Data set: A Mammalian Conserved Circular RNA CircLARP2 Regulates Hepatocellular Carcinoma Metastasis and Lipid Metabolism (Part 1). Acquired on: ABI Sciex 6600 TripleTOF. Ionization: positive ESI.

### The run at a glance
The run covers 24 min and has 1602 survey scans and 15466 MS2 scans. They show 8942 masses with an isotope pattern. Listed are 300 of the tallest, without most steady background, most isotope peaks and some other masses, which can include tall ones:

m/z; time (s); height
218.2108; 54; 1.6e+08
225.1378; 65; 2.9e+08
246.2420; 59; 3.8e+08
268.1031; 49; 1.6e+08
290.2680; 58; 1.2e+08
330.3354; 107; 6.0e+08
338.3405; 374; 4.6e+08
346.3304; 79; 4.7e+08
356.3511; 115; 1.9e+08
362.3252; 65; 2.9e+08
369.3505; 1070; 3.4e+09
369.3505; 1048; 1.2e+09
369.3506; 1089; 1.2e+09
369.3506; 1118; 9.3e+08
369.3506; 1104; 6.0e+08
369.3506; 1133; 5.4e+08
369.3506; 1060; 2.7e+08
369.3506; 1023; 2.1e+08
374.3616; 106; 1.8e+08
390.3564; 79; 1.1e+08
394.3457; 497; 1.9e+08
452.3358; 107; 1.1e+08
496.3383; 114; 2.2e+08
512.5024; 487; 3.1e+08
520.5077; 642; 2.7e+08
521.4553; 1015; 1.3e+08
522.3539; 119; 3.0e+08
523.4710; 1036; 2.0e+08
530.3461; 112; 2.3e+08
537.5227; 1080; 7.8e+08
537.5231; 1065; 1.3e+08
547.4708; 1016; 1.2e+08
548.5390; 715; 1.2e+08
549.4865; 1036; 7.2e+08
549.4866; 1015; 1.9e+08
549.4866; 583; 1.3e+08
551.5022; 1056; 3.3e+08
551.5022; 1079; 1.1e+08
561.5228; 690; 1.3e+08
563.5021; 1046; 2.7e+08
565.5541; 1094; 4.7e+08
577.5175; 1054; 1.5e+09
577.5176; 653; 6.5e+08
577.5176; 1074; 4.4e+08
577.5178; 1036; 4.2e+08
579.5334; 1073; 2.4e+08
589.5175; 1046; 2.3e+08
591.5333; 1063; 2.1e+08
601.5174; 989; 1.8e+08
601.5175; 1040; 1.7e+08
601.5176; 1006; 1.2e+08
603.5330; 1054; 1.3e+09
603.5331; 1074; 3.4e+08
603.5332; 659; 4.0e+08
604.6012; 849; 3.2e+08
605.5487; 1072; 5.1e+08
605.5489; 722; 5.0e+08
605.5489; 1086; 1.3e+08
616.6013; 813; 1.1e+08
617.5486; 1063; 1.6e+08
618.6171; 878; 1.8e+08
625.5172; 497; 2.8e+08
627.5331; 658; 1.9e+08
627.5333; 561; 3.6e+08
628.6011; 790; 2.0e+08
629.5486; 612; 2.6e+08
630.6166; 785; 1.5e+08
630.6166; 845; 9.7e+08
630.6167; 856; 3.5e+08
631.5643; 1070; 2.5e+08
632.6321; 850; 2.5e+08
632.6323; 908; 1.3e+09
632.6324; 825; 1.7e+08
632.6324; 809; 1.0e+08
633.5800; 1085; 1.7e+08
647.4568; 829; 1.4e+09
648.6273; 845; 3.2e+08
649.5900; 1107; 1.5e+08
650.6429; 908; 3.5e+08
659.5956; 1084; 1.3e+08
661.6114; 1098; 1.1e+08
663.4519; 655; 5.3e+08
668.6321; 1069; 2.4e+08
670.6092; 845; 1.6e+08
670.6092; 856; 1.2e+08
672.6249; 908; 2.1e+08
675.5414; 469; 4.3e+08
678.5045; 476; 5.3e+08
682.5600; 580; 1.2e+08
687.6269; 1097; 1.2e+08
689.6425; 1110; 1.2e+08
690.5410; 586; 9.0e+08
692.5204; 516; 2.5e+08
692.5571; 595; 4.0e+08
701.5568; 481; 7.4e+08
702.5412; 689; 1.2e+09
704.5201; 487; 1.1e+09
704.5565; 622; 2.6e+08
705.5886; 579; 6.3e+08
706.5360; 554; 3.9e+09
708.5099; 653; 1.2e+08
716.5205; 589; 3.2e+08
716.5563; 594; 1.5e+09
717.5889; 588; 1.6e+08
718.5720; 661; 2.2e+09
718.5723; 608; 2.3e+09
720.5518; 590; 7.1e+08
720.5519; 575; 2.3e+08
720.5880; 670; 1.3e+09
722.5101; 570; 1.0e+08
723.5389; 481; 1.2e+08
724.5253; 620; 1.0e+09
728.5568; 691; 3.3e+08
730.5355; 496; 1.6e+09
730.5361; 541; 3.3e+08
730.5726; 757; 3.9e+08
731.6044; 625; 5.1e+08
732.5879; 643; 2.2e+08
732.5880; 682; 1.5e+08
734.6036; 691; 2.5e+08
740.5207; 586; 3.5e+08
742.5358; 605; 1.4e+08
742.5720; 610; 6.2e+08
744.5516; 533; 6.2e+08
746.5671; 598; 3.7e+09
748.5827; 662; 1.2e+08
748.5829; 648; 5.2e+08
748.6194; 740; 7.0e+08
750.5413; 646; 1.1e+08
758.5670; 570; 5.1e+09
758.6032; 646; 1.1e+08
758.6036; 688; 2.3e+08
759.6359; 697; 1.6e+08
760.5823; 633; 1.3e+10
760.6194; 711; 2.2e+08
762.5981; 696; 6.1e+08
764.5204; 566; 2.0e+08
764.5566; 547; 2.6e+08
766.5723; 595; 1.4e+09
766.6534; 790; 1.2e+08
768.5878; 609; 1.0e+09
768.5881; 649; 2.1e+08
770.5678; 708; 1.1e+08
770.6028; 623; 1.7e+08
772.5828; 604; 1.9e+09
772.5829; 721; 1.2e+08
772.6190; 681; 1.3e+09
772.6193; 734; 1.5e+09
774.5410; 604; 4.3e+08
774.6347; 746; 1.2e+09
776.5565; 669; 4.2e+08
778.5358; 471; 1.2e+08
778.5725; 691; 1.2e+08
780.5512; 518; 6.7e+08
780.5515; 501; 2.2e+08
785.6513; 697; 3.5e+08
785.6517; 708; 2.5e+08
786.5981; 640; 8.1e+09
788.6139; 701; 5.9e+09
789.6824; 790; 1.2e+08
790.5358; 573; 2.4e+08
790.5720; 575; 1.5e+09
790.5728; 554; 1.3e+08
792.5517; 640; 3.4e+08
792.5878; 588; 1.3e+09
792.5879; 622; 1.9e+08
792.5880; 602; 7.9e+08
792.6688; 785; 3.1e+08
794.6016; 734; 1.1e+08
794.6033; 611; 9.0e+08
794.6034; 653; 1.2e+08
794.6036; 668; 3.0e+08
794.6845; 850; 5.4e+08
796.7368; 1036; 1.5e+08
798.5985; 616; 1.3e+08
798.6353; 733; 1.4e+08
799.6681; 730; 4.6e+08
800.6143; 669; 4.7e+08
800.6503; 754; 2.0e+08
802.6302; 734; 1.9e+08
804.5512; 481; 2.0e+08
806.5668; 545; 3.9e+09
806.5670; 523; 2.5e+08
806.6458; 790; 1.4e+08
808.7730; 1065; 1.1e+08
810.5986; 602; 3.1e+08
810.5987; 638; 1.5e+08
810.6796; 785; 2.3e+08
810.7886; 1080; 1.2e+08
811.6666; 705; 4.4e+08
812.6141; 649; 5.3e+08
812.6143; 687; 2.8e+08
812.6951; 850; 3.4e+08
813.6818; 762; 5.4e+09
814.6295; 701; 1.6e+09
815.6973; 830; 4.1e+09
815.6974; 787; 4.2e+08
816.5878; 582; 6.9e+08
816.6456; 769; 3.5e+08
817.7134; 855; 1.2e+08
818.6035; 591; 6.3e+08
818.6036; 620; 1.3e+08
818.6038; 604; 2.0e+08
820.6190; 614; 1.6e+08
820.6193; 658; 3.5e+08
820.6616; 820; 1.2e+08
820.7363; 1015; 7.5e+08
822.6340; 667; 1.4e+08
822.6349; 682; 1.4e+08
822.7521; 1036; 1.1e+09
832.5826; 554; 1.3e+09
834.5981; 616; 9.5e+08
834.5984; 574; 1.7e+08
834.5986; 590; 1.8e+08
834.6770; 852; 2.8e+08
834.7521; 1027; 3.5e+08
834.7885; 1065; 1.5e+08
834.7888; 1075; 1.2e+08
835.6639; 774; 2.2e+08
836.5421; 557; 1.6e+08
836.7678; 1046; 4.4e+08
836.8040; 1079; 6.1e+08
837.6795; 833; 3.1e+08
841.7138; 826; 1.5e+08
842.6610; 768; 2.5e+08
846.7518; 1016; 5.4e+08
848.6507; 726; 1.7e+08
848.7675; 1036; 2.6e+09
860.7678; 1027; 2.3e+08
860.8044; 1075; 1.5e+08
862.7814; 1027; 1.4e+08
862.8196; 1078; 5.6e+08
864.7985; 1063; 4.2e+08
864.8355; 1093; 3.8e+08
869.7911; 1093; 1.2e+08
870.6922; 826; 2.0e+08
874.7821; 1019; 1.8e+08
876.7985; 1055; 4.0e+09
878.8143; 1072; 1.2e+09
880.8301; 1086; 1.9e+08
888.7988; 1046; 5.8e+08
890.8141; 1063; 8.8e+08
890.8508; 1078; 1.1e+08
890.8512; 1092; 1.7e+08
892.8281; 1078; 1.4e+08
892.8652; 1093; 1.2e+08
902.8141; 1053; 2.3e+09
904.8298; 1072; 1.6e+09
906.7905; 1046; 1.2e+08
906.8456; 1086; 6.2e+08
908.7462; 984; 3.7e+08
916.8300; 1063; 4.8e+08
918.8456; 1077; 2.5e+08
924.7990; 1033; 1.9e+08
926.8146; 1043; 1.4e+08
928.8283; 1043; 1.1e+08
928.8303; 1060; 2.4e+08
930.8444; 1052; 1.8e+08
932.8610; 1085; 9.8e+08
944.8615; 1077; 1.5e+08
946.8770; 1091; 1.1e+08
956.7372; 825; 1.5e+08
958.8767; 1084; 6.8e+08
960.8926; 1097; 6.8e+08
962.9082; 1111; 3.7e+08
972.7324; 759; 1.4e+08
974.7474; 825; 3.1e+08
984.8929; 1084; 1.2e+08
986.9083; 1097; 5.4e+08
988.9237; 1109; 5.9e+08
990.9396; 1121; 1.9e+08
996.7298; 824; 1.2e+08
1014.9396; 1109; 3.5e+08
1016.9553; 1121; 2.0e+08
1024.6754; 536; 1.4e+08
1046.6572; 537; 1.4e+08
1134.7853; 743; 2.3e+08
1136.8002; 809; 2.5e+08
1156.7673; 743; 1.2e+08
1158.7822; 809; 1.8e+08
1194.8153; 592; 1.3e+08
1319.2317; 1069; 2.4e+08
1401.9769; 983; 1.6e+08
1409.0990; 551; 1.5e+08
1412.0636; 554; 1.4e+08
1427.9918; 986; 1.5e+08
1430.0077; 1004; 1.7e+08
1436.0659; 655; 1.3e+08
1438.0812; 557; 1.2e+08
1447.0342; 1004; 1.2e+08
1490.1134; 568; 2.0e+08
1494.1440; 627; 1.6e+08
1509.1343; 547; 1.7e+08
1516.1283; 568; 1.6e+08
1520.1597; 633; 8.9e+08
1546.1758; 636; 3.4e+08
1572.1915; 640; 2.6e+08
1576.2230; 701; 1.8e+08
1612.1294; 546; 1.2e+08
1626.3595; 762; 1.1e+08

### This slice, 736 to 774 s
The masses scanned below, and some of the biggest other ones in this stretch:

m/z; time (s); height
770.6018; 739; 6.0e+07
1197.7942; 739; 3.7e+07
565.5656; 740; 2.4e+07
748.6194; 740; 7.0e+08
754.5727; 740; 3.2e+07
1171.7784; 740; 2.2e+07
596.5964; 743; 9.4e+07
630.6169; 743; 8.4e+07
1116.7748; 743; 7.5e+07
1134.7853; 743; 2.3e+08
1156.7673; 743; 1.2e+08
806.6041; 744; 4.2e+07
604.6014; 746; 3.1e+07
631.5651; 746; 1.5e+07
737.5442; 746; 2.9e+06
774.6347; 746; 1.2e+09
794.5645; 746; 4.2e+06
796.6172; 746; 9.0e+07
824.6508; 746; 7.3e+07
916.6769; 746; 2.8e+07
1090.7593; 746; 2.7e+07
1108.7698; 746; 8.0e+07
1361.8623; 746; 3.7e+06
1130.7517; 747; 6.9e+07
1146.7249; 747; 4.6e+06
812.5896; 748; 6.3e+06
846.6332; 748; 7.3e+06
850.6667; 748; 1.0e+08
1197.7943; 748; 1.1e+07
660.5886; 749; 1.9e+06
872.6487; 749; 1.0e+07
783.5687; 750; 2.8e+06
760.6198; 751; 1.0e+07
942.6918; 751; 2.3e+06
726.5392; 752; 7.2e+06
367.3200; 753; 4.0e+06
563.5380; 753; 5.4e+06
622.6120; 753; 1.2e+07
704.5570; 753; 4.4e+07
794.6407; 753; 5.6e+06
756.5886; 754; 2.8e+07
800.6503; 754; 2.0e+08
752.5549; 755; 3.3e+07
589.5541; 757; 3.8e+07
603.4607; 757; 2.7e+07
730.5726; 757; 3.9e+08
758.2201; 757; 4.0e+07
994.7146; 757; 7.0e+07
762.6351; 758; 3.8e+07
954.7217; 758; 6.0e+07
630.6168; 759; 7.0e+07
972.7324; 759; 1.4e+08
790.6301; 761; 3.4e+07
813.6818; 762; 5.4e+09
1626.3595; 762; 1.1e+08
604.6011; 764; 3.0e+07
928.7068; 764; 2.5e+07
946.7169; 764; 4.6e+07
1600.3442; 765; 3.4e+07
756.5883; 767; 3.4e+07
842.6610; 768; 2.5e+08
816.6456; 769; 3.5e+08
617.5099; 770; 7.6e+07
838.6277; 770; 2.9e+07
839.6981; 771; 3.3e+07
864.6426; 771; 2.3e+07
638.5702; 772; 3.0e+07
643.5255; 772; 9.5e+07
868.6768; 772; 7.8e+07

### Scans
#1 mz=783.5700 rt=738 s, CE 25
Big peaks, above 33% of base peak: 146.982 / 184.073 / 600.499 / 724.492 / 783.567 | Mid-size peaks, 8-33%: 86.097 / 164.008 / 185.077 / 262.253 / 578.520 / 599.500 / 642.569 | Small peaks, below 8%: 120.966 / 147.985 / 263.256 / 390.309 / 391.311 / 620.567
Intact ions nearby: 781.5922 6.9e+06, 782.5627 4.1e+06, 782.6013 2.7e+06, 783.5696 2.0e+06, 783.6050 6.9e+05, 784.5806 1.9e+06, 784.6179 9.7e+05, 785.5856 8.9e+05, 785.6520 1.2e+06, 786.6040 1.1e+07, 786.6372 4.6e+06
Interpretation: Tentatively the lipid PC 34:1 (C42H82NO8P, [M+Na]+). The selected precursor is its M+1 isotope peak. Confidence 0.66.

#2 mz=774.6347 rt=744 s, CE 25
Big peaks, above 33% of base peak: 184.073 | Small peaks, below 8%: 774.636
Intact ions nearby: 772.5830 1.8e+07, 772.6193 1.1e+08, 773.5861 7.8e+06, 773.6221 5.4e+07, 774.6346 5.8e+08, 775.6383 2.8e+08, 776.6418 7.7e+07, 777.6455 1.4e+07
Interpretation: Lipid PC O-36:1 (C44H88NO7P, [M+H]+); chains and positions are not fixed. Confidence 0.99.
Peaks: 774.636 precursor | 184.073 C5H15NO4P+

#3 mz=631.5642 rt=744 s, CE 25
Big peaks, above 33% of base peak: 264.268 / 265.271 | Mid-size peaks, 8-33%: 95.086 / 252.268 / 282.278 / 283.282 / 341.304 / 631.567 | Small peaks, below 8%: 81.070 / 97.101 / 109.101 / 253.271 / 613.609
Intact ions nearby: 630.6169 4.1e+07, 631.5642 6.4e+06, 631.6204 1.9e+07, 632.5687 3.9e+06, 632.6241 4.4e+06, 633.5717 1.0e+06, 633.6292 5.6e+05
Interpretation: Tentative composition C41H75O4+. The call may need more than this one scan. Some main peaks are unassigned, so the spectrum may be mixed. The spectrum may be mixed.

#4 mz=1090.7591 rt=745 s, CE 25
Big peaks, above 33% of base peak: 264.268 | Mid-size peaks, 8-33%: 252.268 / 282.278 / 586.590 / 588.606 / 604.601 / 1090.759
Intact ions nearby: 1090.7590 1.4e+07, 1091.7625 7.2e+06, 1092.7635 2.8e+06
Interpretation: Tentatively CCCCCCCCCCCCCC=CC(O)C(COC1OC(COC2OC(CO)C(OC3OC(CO)C(O)C(O)C3O)C(O)C2O)C(O)C(O)C1O)NC(=O)CCCCCCCCCCCCCCCCCCCCC or a related isomer (C58H109NO18, [M+H-H2O]+). Confidence 0.53. Likely class: Sphingolipids.
Ranked candidates for C58H109NO18 [M+H-H2O]+: 0.05 CCCCCCCCCCCCCC=CC(O)C(COC1OC(CO)C(OC2OC(CO)C(OC3OC(CO)C(O)C(O)C3O)C(O)C2O)C(O)C1O)NC(=O)CCCCCCCCCCCCCCCCCCCCC | 0.05 CCCCCCCCCCCCCC=CC(O)C(COC1OC(COC2OC(CO)C(OC3OC(CO)C(O)C(O)C3O)C(O)C2O)C(O)C(O)C1O)NC(=O)CCCCCCCCCCCCCCCCCCCCC | 0.90 not listed
Peaks: 1090.759 precursor | 604.601 C40H78NO2+ | 282.278 C18H36NO+ | 264.268 C18H34N+ | 252.268 C17H34N+

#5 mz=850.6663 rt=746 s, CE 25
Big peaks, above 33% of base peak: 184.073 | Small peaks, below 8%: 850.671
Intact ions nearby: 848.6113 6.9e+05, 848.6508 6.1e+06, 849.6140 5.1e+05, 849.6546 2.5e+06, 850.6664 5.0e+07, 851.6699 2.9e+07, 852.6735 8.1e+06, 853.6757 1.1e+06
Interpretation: Likely the lipid PC O-42:5 (C50H92NO7P, [M+H]+). Confidence 0.89.
Peaks: 850.671 precursor | 184.073 C5H15NO4P+

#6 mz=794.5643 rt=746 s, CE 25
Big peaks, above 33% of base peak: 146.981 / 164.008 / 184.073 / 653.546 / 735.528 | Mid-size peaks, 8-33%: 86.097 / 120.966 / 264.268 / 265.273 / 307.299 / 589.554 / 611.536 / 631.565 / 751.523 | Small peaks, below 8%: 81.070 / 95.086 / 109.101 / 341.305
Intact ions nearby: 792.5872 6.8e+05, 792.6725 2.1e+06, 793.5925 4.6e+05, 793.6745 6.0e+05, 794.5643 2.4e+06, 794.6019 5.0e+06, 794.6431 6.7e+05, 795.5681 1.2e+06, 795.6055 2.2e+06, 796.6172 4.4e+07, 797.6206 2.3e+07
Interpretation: Composition C45H81NO8P+; not identified further. This scan alone may not settle the call. The spectrum may be mixed.

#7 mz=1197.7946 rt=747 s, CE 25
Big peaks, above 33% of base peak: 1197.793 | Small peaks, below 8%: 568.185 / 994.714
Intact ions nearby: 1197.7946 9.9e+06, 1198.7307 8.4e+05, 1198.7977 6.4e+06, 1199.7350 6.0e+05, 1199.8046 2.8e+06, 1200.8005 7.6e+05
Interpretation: Tentatively CCCCCCCCC=CCCCCCCCCCCCCCC(=O)NC(COC1OC(CO)C(OC2OC(CO)C(O)C(OC3OC(CO)C(O)C(O)C3NC(C)=O)C2O)C(O)C1O)C(O)C=CCCCCCCCCCCCCC or a related isomer (C62H114N2O18, [M+Na]+). Confidence 0.52.

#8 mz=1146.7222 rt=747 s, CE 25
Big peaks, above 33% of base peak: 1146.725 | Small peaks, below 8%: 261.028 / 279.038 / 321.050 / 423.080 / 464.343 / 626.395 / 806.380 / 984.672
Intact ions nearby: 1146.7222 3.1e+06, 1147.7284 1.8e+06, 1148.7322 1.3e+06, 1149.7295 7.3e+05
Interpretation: Tentative composition C58H109KNO18+. This ion alone may not settle the call. Confidence 0.50.
Peaks: 1146.725 precursor | 984.672 C52H99KNO13+ | 279.038 C12H9NO7+• | 261.028 C12H7NO6+•

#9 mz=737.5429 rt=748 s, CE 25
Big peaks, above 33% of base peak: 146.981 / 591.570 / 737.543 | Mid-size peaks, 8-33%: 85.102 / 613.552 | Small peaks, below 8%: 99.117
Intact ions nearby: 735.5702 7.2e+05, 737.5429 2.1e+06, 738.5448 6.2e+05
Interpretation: Fragments with one fitting formula: 99.117 C7H15+, 85.102 C6H13+.

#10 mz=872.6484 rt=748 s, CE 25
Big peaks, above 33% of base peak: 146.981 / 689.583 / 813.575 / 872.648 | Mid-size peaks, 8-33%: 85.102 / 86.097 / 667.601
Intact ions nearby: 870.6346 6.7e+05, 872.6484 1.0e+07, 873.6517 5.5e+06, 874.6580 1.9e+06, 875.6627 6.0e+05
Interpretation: Elutes with scan 5, and the two masses fit one molecule, C50H92NO7P, as [M+H]+ there and [M+Na]+ here. So this ion is probably C50H92NNaO7P+.
Peaks: 872.648 precursor | 813.575 C47H83NaO7P+ | 146.981 C2H5NaO4P+ | 86.097 C5H12N+ | 85.102 C6H13+

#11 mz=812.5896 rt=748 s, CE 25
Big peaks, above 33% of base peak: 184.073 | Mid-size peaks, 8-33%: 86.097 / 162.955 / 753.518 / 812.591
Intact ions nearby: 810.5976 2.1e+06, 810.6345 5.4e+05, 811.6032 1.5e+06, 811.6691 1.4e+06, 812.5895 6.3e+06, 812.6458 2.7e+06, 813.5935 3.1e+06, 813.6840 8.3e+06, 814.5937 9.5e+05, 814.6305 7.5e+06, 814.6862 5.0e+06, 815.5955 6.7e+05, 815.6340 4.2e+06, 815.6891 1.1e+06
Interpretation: Comes out with scan 2, and the two masses fit one molecule, C44H88NO7P, as [M+H]+ there and [M+K]+ here. Tentatively the lipid PC O-36:1 (C44H88NO7P, [M+K]+). This ion alone may not settle the call. Confidence 0.69.
Peaks: 812.591 precursor | 753.518 C41H79KO7P+ | 162.955 C2H5KO4P+ | 86.097 C5H12N+

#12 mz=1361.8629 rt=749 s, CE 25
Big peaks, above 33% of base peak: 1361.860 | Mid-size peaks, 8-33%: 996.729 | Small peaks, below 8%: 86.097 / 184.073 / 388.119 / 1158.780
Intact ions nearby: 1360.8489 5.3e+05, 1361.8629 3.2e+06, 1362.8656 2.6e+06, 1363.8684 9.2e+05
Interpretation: Tentative composition C68H126N2NaO23+.

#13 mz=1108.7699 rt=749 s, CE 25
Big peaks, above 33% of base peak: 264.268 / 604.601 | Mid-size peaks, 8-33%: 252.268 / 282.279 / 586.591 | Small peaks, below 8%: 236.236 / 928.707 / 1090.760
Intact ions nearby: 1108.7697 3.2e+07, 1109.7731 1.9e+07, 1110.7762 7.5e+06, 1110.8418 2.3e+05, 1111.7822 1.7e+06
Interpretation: Comes out with scan 4, and together they fit one molecule, C58H109NO18, as [M+H-H2O]+ there and [M+H]+ here. So this ion is probably C58H110NO18+.
Ranked candidates for C58H109NO18 [M+H]+: 0.29 CCCCCCCCCCCCCC=CC(O)C(COC1OC(CO)C(OC2OC(CO)C(OC3OC(CO)C(O)C(O)C3O)C(O)C2O)C(O)C1O)NC(=O)CCCCCCCCCCCCCCCCCCCCC | 0.10 CCCCCCCCCCCCCC=CC(O)C(COC1OC(COC2OC(CO)C(OC3OC(CO)C(O)C(O)C3O)C(O)C2O)C(O)C(O)C1O)NC(=O)CCCCCCCCCCCCCCCCCCCCC | 0.06 iGb3Cer d18:1/22:0, CCCCCCCCCCCCCC=CC(O)C(COC1OC(CO)C(OC2OC(CO)C(O)C(OC3OC(CO)C(O)C(O)C3O)C2O)C(O)C1O)NC(=O)CCCCCCCCCCCCCCCCCCCCC | 0.55 not listed
Peaks: 1090.760 C58H108NO17+ | 928.707 C52H98NO12+ | 282.279 C18H36NO+ | 264.268 C18H34N+ | 252.268 C17H34N+ | 236.236 C16H30N+

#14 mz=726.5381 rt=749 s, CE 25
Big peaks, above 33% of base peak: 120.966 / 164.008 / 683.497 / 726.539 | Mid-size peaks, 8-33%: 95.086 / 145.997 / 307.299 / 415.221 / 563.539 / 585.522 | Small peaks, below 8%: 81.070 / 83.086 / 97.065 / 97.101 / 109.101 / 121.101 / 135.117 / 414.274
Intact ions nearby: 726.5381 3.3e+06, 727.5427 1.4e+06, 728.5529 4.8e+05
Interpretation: C39H78NNaO7P+; most likely C39H78NO7P as [M+Na]+. No structure assigned. Confidence 0.92. Likely class: Glycerophospholipids.
Peaks: 726.539 precursor | 683.497 C37H73NaO7P+ | 585.522 C37H70NaO3+ | 415.221 C19H37NaO6P+ | 414.274 C20H42NNaO4P+ | 307.299 C21H39O+ | 164.008 C2H8NNaO4P+ | 145.997 C2H6NNaO3P+ | 135.117 C10H15+ | 121.101 C9H13+ | 109.101 C8H13+ | 97.101 C7H13+ | 97.065 C6H9O+ | 95.086 C7H11+ | 83.086 C6H11+ | 81.070 C6H9+

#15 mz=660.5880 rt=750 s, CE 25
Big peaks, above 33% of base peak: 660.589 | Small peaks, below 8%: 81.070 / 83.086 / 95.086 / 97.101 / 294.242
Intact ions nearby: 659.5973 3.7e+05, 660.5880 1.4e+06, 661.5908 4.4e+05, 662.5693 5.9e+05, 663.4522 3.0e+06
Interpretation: Fragments with one fitting formula: 97.101 C7H13+, 95.086 C7H11+, 83.086 C6H11+, 81.070 C6H9+. Formula candidates: C40H79NNaO4+ 0.42.

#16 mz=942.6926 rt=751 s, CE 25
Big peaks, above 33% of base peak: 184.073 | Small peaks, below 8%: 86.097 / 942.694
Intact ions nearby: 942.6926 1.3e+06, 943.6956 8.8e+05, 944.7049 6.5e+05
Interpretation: Likely the lipid PC 48:8 (C56H96NO8P, [M+H]+). Confidence 0.72.
Peaks: 942.694 precursor | 184.073 C5H15NO4P+ | 86.097 C5H12N+

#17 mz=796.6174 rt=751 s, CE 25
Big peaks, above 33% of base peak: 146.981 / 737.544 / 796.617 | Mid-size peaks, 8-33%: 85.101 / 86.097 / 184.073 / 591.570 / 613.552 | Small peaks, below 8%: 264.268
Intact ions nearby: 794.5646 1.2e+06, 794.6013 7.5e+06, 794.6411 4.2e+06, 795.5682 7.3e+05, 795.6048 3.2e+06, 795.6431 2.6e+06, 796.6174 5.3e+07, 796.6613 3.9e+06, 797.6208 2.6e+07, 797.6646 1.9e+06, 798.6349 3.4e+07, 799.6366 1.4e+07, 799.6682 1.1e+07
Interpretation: Comes out with scan 2, and together they fit one molecule, C44H88NO7P, as [M+H]+ there and [M+Na]+ here. The ion is then C44H88NNaO7P+.
Peaks: 796.617 precursor | 737.544 C41H79NaO7P+ | 613.552 C39H74NaO3+ | 146.981 C2H5NaO4P+ | 86.097 C5H12N+ | 85.101 C6H13+

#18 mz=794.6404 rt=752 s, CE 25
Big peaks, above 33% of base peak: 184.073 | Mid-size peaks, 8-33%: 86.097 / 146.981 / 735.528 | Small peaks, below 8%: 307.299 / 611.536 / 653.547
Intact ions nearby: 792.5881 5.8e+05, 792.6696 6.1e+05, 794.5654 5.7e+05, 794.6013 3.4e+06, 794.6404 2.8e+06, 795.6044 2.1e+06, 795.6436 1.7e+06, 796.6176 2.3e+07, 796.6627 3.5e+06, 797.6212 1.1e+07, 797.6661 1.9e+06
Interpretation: Tentative composition C47H89NO6P+. This ion alone may not settle the call. Confidence 0.66. The spectrum may be mixed.
Peaks: 307.299 C21H39O+ | 184.073 C5H15NO4P+ | 86.097 C5H12N+

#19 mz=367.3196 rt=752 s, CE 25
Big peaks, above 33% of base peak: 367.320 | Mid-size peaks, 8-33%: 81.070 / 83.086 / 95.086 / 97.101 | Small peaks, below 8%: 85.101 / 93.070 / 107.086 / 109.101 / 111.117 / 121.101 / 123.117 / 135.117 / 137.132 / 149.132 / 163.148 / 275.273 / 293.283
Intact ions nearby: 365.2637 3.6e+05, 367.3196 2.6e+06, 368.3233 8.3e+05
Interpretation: Composition C23H43O3+; not identified further. Confidence 1.00. Likely class: Glycerolipids.
Peaks: 367.320 precursor | 275.273 C20H35+ | 163.148 C12H19+ | 149.132 C11H17+ | 137.132 C10H17+ | 135.117 C10H15+ | 123.117 C9H15+ | 121.101 C9H13+ | 111.117 C8H15+ | 109.101 C8H13+ | 107.086 C8H11+ | 97.101 C7H13+ | 95.086 C7H11+ | 93.070 C7H9+ | 85.101 C6H13+ | 83.086 C6H11+ | 81.070 C6H9+

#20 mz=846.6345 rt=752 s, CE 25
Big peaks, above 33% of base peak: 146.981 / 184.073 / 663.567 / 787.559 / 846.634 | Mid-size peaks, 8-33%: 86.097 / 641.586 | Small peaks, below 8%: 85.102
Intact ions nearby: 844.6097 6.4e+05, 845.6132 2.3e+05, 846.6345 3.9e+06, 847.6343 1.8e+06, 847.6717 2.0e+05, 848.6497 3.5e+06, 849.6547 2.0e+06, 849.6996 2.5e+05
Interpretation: Tentatively the lipid PC O-40:4 (C48H90NO7P, [M+Na]+). This ion alone may not settle the call. Confidence 0.63.
Peaks: 846.634 precursor | 787.559 C45H81NaO7P+ | 146.981 C2H5NaO4P+ | 86.097 C5H12N+ | 85.102 C6H13+

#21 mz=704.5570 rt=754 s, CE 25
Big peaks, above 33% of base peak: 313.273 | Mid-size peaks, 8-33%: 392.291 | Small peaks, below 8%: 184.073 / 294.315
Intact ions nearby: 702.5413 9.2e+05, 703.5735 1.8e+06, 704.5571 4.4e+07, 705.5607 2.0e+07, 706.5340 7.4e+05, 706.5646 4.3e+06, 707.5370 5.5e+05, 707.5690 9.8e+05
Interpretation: Comes out with scan 14, and the two masses fit one molecule, C39H78NO7P, as [M+Na]+ there and [M+H]+ here. [M+H]+ of PE O-34:1, C39H78NO7P; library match, given at the level the spectrum supports. (ether phosphatidylethanolamine).
Peaks: 392.291 C20H43NO4P+ | 313.273 C19H37O3+ | 184.073 C5H15NO4P+

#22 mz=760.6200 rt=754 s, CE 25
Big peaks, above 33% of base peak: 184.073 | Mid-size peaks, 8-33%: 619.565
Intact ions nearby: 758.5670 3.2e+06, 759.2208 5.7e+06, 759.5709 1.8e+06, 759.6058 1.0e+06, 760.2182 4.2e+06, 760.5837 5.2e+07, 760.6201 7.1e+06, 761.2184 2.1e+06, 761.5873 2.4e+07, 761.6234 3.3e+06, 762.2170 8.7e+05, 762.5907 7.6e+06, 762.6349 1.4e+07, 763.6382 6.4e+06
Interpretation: Lipid PC O-35:1 (C43H86NO7P, [M+H]+); chains and positions are not fixed. Confidence 0.92.
Peaks: 619.565 C40H75O4+ | 184.073 C5H15NO4P+

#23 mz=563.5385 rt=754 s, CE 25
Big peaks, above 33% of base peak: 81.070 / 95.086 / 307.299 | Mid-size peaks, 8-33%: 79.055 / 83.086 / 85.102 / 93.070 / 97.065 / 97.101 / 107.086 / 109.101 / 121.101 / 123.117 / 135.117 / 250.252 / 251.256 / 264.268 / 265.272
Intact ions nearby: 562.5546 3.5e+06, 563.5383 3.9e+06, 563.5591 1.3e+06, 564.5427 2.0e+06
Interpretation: Fragments with one fitting formula: 135.117 C10H15+, 123.117 C9H15+, 121.101 C9H13+, 109.101 C8H13+, 107.086 C8H11+, 97.101 C7H13+, 97.065 C6H9O+, 95.086 C7H11+, 93.070 C7H9+, 85.102 C6H13+, 83.086 C6H11+, 81.070 C6H9+, 79.055 C6H7+.

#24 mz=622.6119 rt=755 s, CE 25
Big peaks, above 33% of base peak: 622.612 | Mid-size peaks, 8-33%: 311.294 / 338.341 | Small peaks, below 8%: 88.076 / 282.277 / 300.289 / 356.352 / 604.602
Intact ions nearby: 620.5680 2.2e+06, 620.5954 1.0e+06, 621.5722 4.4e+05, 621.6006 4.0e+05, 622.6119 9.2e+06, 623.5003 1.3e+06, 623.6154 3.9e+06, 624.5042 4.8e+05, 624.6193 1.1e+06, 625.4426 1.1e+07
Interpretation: Composition C40H80NO3+; not identified further. Confidence 1.00. Likely class: Fatty Acyls.
Peaks: 622.612 precursor | 604.602 C40H78NO2+ | 356.352 C22H46NO2+ | 338.341 C22H44NO+ | 311.294 C20H39O2+ | 300.289 C18H38NO2+ | 88.076 C4H10NO+

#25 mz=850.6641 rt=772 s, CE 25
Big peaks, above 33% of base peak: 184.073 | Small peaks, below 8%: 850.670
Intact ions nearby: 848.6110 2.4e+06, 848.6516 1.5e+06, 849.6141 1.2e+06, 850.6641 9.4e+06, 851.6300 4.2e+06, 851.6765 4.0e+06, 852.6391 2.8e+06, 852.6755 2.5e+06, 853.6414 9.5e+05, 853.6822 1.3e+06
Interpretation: Lipid: PC O-42:5 (C50H92NO7P, [M+H]+).
Peaks: 850.670 precursor | 184.073 C5H15NO4P+

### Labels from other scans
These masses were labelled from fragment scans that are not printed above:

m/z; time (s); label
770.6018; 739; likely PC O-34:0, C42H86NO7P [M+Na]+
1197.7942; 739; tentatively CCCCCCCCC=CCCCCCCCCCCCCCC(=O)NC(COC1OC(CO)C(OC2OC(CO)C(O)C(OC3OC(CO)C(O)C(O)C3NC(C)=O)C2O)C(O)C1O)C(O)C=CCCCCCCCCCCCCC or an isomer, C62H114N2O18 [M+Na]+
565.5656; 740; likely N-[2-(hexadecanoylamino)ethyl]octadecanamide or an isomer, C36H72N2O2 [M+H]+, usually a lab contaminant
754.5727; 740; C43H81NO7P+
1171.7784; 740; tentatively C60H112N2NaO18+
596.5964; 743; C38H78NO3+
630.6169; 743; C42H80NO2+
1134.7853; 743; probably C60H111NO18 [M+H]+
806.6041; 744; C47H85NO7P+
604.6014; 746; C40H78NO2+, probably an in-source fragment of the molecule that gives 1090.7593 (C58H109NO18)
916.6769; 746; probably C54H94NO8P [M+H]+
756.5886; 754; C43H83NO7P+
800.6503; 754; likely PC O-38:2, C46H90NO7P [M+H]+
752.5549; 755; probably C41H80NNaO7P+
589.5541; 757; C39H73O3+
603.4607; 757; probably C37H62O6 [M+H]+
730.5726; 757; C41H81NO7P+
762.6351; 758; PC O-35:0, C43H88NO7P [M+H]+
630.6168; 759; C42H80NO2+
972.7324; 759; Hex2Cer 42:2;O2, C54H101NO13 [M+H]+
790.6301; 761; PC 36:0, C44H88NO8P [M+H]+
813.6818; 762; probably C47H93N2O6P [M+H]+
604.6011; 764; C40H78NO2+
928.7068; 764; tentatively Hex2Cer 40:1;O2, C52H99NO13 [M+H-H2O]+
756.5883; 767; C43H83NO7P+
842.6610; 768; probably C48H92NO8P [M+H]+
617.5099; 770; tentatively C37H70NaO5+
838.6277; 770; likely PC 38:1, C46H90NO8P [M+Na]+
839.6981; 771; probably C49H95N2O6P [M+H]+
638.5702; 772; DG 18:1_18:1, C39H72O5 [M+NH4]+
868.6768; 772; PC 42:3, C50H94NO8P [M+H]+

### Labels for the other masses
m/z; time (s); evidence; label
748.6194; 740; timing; probably [M+H]+ of the molecule that gives 770.6018 (likely PC O-34:0)
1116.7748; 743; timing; probably [M+H-H2O]+ of the molecule that gives 1134.7853 (C60H111NO18)
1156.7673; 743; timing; probably [M+Na]+ of the molecule that gives 1134.7853 (C60H111NO18)
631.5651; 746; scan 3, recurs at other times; tentatively C41H75O4+ (the spectrum may be mixed) (perhaps background, or a peak's tail)
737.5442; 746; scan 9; unlabelled
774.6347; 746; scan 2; PC O-36:1, C44H88NO7P [M+H]+
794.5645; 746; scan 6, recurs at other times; probably C45H81NO8P+ (the spectrum may be mixed) (perhaps background, or a peak's tail)
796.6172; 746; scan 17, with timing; probably [M+Na]+ of the molecule that gives 774.6347 (PC O-36:1)
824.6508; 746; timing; probably [M+H]+ of the molecule that gives 846.6332 (tentatively PC O-40:4)
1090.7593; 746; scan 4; tentatively CCCCCCCCCCCCCC=CC(O)C(COC1OC(COC2OC(CO)C(OC3OC(CO)C(O)C(O)C3O)C(O)C2O)C(O)C(O)C1O)NC(=O)CCCCCCCCCCCCCCCCCCCCC or an isomer, C58H109NO18 [M+H-H2O]+
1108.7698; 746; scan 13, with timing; probably [M+H]+ of the molecule that gives 1090.7593 (C58H109NO18)
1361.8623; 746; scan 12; tentatively C68H126N2NaO23+
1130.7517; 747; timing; probably [M+Na]+ of the molecule that gives 1090.7593 (C58H109NO18)
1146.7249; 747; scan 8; tentatively C58H109KNO18+
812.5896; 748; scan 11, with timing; probably [M+K]+ of the molecule that gives 774.6347 (PC O-36:1)
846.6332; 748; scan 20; tentatively PC O-40:4, C48H90NO7P [M+Na]+
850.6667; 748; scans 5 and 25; likely PC O-42:5, C50H92NO7P [M+H]+
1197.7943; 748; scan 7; tentatively CCCCCCCCC=CCCCCCCCCCCCCCC(=O)NC(COC1OC(CO)C(OC2OC(CO)C(O)C(OC3OC(CO)C(O)C(O)C3NC(C)=O)C2O)C(O)C1O)C(O)C=CCCCCCCCCCCCCC or an isomer, C62H114N2O18 [M+Na]+
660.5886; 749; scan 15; unlabelled
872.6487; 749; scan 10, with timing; probably [M+Na]+ of the molecule that gives 850.6667 (likely PC O-42:5)
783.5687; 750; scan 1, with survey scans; probably an isotope peak of 782.5649
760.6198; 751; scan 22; PC O-35:1, C43H86NO7P [M+H]+
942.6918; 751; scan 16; likely PC 48:8, C56H96NO8P [M+H]+
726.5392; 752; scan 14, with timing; probably [M+Na]+ of the molecule that gives 704.5570 (putatively PE O-34:1)
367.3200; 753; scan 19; C23H43O3+
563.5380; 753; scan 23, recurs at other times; unlabelled (perhaps background, or a peak's tail)
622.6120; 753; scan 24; C40H80NO3+
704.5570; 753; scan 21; putatively PE O-34:1, C39H78NO7P [M+H]+
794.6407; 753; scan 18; tentatively C47H89NO6P+ (the spectrum may be mixed)
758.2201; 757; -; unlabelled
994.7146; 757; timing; probably [M+Na]+ of the molecule that gives 972.7324 (Hex2Cer 42:2;O2)
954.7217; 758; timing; probably [M+H-H2O]+ of the molecule that gives 972.7324 (Hex2Cer 42:2;O2)
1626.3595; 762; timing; probably [2M+H]+ of the molecule that gives 813.6818 (C47H93N2O6P)
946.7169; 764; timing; probably [M+H]+ of the molecule that gives 928.7068 (tentatively Hex2Cer 40:1;O2)
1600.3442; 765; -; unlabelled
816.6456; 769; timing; probably [M+H]+ of the molecule that gives 838.6277 (likely PC 38:1)
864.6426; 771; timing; probably [M+Na]+ of the molecule that gives 842.6610 (C48H92NO8P)
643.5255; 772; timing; probably [M+Na]+ of the molecule that gives 638.5702 (DG 18:1_18:1)

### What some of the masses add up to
- At 739 s, 2 masses probably come from one molecule, likely PC O-34:0 (C42H86NO7P): 770.6018 [M+Na]+ and 748.6194 [M+H]+.
- At 743 s, 3 masses probably come from one molecule, C60H111NO18: 1134.7853 [M+H]+, 1156.7673 [M+Na]+ and 1116.7748 [M+H-H2O]+.
- At 746 s, 3 masses probably come from one molecule, PC O-36:1 (C44H88NO7P): 774.6347 [M+H]+, 796.6172 [M+Na]+ and 812.5896 [M+K]+.
- At 746 s, 4 masses probably come from one molecule, tentatively CCCCCCCCCCCCCC=CC(O)C(COC1OC(COC2OC(CO)C(OC3OC(CO)C(O)C(O)C3O)C(O)C2O)C(O)C(O)C1O)NC(=O)CCCCCCCCCCCCCCCCCCCCC or an isomer (C58H109NO18): 1090.7593 [M+H-H2O]+, 1108.7698 [M+H]+, 1130.7517 [M+Na]+ and 604.6014 fragment.
- At 748 s, 2 masses probably come from one molecule, likely PC O-42:5 (C50H92NO7P): 850.6667 [M+H]+ and 872.6487 [M+Na]+.
- At 748 s, 2 masses probably come from one molecule, tentatively PC O-40:4 (C48H90NO7P): 846.6332 [M+Na]+ and 824.6508 [M+H]+.
- At 753 s, 2 masses probably come from one molecule, putatively PE O-34:1 (C39H78NO7P): 704.5570 [M+H]+ and 726.5392 [M+Na]+.
- At 759 s, 3 masses probably come from one molecule, Hex2Cer 42:2;O2 (C54H101NO13): 972.7324 [M+H]+, 994.7146 [M+Na]+ and 954.7217 [M+H-H2O]+.
- At 762 s, 2 masses probably come from one molecule, C47H93N2O6P: 813.6818 [M+H]+ and 1626.3595 [2M+H]+.
- At 764 s, 2 masses probably come from one molecule, tentatively Hex2Cer 40:1;O2 (C52H99NO13): 928.7068 [M+H-H2O]+ and 946.7169 [M+H]+.
- At 768 s, 2 masses probably come from one molecule, C48H92NO8P: 842.6610 [M+H]+ and 864.6426 [M+Na]+.
- At 770 s, 2 masses probably come from one molecule, likely PC 38:1 (C46H90NO8P): 838.6277 [M+Na]+ and 816.6456 [M+H]+.
- At 772 s, 2 masses probably come from one molecule, DG 18:1_18:1 (C39H72O5): 638.5702 [M+NH4]+ and 643.5255 [M+Na]+.